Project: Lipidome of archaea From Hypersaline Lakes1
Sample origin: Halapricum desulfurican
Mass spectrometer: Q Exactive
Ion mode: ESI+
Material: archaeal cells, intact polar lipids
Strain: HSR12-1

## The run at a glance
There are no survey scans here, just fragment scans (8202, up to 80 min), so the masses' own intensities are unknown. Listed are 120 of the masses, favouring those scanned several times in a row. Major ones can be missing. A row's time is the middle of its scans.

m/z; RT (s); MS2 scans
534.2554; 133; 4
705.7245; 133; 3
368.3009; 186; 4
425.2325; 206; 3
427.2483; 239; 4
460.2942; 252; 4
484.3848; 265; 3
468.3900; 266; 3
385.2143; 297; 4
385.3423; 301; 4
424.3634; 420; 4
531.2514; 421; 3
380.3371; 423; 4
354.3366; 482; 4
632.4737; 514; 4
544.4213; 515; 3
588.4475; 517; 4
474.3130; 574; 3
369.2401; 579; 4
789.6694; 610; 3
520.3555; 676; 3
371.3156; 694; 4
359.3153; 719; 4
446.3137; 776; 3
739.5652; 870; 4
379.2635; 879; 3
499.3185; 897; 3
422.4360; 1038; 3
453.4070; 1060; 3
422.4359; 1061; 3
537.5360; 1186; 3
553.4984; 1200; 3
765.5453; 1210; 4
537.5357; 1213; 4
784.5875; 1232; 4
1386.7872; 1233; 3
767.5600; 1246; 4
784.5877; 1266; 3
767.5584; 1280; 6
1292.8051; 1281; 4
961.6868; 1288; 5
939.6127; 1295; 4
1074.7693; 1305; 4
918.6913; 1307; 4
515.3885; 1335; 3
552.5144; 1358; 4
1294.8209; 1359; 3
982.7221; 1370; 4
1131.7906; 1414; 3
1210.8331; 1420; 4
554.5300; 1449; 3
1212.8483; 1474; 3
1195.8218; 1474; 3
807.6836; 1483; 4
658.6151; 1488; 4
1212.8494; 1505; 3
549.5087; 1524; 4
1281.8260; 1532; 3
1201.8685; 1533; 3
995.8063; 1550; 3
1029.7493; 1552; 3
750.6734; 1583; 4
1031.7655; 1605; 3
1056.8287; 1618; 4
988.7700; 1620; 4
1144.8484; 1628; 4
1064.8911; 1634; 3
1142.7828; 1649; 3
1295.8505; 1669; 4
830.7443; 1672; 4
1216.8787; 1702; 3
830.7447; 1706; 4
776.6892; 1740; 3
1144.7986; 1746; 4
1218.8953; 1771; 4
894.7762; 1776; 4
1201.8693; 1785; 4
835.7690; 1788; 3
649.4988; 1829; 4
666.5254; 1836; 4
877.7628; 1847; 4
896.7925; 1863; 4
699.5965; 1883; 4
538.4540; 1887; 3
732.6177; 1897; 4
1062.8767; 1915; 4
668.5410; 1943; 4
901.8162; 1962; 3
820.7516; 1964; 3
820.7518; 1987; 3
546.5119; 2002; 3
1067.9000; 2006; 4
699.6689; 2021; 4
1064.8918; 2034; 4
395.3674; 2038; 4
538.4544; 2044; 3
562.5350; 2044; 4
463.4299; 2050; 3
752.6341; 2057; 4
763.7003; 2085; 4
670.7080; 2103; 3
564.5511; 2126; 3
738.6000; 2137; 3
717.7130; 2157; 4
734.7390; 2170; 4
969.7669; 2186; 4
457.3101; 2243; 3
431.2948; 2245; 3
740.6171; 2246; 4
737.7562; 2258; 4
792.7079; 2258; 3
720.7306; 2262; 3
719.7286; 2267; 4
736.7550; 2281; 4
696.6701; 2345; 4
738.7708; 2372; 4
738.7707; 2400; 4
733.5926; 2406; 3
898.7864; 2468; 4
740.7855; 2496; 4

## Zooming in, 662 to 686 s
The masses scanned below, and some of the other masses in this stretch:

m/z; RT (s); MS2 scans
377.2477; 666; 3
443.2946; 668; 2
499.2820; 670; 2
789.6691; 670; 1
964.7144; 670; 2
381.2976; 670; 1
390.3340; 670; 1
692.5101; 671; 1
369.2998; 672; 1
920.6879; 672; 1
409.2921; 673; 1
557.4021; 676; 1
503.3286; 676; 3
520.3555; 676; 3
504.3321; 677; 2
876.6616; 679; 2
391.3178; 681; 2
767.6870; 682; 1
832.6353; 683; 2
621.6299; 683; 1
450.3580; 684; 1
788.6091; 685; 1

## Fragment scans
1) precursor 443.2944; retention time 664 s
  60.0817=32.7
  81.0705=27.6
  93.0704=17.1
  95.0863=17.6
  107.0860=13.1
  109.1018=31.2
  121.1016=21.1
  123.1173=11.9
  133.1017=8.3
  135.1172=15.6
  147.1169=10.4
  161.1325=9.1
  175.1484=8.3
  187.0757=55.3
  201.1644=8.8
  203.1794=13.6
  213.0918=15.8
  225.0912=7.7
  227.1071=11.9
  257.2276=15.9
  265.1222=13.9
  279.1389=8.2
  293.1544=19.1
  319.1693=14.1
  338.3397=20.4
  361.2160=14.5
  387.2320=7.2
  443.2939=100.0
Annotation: Assigned ions: 187.0757 C12H11O2+, 121.1016 C9H13+, 109.1018 C8H13+, 81.0705 C6H9+. Ion formula probably C31H39O2+.
Chance of each structure: CC(=CCCC(C)=CCC1=C(C)C(=O)c2ccccc2C1=O)CCC=C(C)CCC1OC1(C)C as [M+H-H2O]+ (8%); omega-hydroxymenaquinone-4, CC(=CCCC(C)=CCCC(C)=CCCC(C)=CCC1=C(C)C(=O)c2ccccc2C1=O)CO as [M+H-H2O]+ (8%); CC(C)=CCCC(C)=CCCC(C)=CC=CC(C)=CCC1=C(C)C(=O)c2ccccc2C1=O as [M+H]+ (in silico) (6%); other (78%)

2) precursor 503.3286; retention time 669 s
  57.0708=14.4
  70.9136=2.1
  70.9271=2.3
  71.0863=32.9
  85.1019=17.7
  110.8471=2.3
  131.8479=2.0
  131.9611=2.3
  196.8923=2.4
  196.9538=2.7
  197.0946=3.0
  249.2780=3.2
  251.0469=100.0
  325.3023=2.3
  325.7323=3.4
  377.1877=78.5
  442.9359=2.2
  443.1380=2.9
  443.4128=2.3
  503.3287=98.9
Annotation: Assigned product ions: 85.1019 C6H13+, 71.0863 C5H11+. C30H48O4P+; most likely C30H47O4P as [M+H]+. No structure assigned.

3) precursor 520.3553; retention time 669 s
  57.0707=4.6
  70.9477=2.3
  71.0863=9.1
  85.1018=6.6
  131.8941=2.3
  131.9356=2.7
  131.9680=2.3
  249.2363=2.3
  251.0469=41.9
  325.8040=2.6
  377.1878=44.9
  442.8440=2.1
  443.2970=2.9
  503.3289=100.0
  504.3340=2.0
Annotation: Elutes with scan 2, and the two masses fit one molecule, C30H47O4P, as [M+H]+ there and [M+NH4]+ here. So this ion is probably C30H51NO4P+.

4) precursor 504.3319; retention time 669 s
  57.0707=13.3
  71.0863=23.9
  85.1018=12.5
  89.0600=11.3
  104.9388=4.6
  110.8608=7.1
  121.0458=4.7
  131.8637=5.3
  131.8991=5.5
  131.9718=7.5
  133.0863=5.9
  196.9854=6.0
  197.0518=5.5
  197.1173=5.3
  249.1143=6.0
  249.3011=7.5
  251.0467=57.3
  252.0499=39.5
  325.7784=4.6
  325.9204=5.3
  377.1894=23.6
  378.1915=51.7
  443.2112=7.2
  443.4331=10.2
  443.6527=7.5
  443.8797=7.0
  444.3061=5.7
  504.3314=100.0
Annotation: Ion formula probably C30H48O4P+. The selected precursor is its M+1 isotope peak.

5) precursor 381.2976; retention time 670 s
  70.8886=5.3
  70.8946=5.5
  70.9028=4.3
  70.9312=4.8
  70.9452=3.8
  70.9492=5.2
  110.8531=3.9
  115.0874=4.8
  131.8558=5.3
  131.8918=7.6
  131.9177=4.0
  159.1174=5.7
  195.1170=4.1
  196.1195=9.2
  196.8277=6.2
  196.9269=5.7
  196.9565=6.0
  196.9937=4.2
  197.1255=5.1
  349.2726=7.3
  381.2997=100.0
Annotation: Ion formula C21H42NaO4+; adduct and structure open. This ion alone may not settle the call.

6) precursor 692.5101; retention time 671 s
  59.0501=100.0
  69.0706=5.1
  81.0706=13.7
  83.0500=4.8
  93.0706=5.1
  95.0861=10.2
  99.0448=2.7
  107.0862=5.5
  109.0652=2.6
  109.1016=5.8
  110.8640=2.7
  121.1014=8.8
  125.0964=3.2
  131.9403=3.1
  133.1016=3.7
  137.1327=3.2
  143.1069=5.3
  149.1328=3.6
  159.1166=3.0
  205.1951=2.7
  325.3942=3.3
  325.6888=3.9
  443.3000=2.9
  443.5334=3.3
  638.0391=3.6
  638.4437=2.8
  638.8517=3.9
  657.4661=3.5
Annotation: Fragments: 121.1014 C9H13+, 109.1016 C8H13+, 107.0862 C8H11+, 95.0861 C7H11+, 81.0706 C6H9+, 59.0501 C3H7O+. Ion formula probably C40H70NO8+.

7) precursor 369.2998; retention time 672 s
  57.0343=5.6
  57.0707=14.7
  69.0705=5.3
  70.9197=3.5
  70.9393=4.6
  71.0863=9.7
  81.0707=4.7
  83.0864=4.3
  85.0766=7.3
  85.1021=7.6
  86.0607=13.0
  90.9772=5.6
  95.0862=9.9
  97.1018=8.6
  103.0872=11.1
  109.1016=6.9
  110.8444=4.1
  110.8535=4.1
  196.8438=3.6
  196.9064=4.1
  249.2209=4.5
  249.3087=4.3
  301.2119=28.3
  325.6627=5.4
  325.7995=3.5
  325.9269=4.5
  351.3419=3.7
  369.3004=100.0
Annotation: Ion formula C22H41O4+; adduct and structure open. This scan alone may not settle the call.

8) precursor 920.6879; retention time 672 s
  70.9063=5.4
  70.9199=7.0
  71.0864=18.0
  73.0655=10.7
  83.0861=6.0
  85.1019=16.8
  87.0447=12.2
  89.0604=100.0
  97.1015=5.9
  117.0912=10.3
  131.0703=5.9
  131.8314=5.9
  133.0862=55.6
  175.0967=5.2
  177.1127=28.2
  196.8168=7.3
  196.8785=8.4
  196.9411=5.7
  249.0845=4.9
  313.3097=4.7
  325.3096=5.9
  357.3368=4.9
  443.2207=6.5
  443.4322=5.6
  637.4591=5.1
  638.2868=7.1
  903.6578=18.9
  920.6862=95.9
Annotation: Fragments with one fitting formula: 133.0862 C6H13O3+, 89.0604 C4H9O2+, 87.0447 C4H7O2+, 85.1019 C6H13+, 73.0655 C4H9O+.

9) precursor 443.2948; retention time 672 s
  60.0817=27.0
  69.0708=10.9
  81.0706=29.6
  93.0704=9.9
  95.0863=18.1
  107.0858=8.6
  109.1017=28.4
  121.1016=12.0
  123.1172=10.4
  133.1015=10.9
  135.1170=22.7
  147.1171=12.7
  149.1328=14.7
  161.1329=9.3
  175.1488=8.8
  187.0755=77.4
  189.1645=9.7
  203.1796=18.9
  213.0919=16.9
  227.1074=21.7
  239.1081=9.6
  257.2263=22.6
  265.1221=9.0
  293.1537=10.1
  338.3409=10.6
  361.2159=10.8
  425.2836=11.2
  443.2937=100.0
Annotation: Fragments with one fitting formula: 149.1328 C11H17+, 135.1170 C10H15+, 109.1017 C8H13+, 95.0863 C7H11+, 81.0706 C6H9+.

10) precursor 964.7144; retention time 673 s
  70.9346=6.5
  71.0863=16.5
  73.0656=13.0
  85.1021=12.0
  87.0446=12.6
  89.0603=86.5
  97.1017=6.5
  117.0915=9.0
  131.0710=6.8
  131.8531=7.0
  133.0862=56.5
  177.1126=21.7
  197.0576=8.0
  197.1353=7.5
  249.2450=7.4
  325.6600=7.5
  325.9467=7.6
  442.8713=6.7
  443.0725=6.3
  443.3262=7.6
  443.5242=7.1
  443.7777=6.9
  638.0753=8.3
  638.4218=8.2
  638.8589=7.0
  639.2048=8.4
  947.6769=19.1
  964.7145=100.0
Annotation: [M+NH4]+ of C48H98O17; a weak lead is CCCCCCCCCCCCCCCCOCCOCCOCCOCCOCCOCCOCCOCCOCCOCCOCCOCCOCCOCCOCCOCCO or something close to it. This scan alone may not settle the call.

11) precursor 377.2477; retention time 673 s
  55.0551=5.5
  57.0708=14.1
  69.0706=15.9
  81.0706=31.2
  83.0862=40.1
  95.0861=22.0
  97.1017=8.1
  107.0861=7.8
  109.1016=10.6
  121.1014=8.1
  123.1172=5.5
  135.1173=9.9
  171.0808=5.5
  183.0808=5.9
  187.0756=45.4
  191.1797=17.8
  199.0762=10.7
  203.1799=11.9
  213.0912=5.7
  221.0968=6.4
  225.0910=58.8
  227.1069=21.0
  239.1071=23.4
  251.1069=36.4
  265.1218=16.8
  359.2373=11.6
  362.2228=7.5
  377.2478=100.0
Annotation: Peaks explained: 251.1069 C17H15O2+, 239.1071 C16H15O2+, 187.0756 C12H11O2+, 95.0861 C7H11+, 83.0862 C6H11+, 81.0706 C6H9+. Ion formula probably C26H33O2+.
Chance of each structure for C26H32O2 [M+H]+: CC(C)=CCCC(C)=CCCC(C)=CCC1=C(C)C(=O)c2ccccc2C1=O (38%); CC(C)=CCCC(C)=CCCC1(C)C=Cc2c(C)c(O)c3ccccc3c2O1 (8%); other (54%)

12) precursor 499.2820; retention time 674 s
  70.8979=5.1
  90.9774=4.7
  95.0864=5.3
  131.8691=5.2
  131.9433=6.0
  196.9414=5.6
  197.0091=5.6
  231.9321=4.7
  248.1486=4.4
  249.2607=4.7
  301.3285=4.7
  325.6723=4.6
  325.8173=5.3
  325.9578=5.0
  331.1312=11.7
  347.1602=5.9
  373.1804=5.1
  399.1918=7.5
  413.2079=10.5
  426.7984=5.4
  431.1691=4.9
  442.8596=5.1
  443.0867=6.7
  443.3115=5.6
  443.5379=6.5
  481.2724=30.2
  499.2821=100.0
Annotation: Formula candidates: C28H39N2O6+, score 0.41. Neutral losses: H2O to 481.2724. Fragments with one fitting formula: 95.0864 C7H11+.

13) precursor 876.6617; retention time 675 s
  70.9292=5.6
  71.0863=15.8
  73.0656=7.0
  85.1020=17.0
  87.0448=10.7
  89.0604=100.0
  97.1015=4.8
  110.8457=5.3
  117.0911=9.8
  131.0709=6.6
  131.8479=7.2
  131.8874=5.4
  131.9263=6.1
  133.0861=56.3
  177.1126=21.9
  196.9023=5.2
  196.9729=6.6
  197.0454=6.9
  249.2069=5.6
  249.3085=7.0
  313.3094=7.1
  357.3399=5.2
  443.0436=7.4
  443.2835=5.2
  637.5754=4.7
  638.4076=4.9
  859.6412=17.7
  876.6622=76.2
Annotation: Assigned ions: 133.0861 C6H13O3+, 89.0604 C4H9O2+. [M+NH4]+ of C44H90O15; a weak lead is CCCCCCCCCCCCCCCCOCCOCCOCCOCCOCCOCCOCCOCCOCCOCCOCCOCCOCCOCCO or something close to it.
Chance of each structure for C44H90O15 [M+NH4]+: CCCCCCCCCCCCCCCCOCCOCCOCCOCCOCCOCCOCCOCCOCCOCCOCCOCCOCCOCCO (43%); other (57%)

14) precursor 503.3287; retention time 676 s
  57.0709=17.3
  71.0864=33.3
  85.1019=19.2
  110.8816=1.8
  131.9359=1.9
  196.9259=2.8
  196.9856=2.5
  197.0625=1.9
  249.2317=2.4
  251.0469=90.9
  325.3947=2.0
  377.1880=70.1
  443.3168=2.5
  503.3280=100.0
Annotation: Fragments: 85.1019 C6H13+, 71.0864 C5H11+, 57.0709 C4H9+. C30H48O4P+; most likely C30H47O4P as [M+H]+. No structure assigned.

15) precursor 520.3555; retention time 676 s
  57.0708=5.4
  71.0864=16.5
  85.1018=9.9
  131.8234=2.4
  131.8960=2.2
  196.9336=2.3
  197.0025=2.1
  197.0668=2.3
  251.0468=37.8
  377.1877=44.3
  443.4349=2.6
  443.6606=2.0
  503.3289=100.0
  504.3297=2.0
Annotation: Elutes with scan 2, and together they fit one molecule, C30H47O4P, as [M+H]+ there and [M+NH4]+ here. That would make the ion C30H51NO4P+.

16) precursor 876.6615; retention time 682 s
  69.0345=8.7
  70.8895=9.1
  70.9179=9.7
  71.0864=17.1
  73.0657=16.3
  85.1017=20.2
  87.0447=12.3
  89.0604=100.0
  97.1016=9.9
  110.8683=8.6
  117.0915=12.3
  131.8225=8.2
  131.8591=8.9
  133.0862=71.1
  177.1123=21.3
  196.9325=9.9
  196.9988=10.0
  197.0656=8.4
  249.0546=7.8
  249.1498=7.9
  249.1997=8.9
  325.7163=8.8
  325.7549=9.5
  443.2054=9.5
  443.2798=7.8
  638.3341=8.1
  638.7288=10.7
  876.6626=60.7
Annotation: [M+NH4]+ of C44H90O15; a weak lead is CCCCCCCCCCCCCCCCOCCOCCOCCOCCOCCOCCOCCOCCOCCOCCOCCOCCOCCOCCO or something close to it. This scan alone may not settle the call.
Chance of each structure for C44H90O15 [M+NH4]+: CCCCCCCCCCCCCCCCOCCOCCOCCOCCOCCOCCOCCOCCOCCOCCOCCOCCOCCOCCO (34%); other (66%)

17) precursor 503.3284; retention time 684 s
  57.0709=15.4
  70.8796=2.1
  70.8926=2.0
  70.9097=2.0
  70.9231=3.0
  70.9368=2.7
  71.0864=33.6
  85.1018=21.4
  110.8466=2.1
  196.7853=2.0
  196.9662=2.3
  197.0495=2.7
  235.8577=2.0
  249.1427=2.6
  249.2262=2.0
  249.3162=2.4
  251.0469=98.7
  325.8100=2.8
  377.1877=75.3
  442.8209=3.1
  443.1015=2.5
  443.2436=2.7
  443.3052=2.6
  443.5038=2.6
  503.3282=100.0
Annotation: C30H48O4P+; most likely C30H47O4P as [M+H]+. No structure assigned.

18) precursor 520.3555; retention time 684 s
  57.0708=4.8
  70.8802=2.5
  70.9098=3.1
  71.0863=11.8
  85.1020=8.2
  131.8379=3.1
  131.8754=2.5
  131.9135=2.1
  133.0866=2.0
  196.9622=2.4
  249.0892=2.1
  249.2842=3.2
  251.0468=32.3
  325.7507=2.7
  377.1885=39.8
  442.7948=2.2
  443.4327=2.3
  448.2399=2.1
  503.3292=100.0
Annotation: This mass peaks at the same time as that of scan 2, and together they fit one molecule, C30H47O4P, as [M+H]+ there and [M+NH4]+ here. The ion is then C30H51NO4P+.

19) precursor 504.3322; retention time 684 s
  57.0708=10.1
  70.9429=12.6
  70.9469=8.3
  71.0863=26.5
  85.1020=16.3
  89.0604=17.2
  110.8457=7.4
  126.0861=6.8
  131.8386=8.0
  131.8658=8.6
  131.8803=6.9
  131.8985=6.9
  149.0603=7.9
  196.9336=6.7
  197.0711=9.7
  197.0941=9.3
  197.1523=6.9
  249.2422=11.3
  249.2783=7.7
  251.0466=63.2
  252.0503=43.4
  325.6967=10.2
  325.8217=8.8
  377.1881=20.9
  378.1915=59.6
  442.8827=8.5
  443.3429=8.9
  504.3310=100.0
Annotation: Ion formula probably C30H48O4P+. The selected precursor is its M+1 isotope peak.

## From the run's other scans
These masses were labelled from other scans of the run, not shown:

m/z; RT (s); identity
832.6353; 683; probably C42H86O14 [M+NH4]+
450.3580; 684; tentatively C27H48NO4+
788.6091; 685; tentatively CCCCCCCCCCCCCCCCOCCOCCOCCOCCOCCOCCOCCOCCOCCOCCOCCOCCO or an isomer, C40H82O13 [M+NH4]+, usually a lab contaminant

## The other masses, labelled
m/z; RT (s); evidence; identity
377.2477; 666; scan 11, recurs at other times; tentatively C26H33O2+ (perhaps background, or a peak's tail)
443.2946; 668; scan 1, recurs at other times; tentatively C31H39O2+ (perhaps background, or a peak's tail)
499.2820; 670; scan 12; unknown
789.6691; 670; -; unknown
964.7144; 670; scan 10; tentatively CCCCCCCCCCCCCCCCOCCOCCOCCOCCOCCOCCOCCOCCOCCOCCOCCOCCOCCOCCOCCOCCO or an isomer, C48H98O17 [M+NH4]+, usually a lab contaminant
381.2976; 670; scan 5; probably C21H42NaO4+
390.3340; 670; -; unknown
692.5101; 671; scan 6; tentatively C40H70NO8+
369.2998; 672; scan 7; probably C22H41O4+
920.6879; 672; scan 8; unknown
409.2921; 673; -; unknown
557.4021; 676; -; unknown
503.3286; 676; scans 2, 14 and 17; probably C30H47O4P [M+H]+
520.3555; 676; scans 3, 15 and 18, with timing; probably [M+NH4]+ of the molecule that gives 503.3286 (C30H47O4P)
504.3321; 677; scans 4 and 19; perhaps an isotope peak of C30H48O4P+
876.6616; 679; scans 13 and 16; tentatively CCCCCCCCCCCCCCCCOCCOCCOCCOCCOCCOCCOCCOCCOCCOCCOCCOCCOCCOCCO or an isomer, C44H90O15 [M+NH4]+, usually a lab contaminant
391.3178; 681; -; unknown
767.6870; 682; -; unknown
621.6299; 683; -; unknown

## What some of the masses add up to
- At 676 s, 2 masses probably come from one molecule, C30H47O4P: 503.3286 [M+H]+ and 520.3555 [M+NH4]+.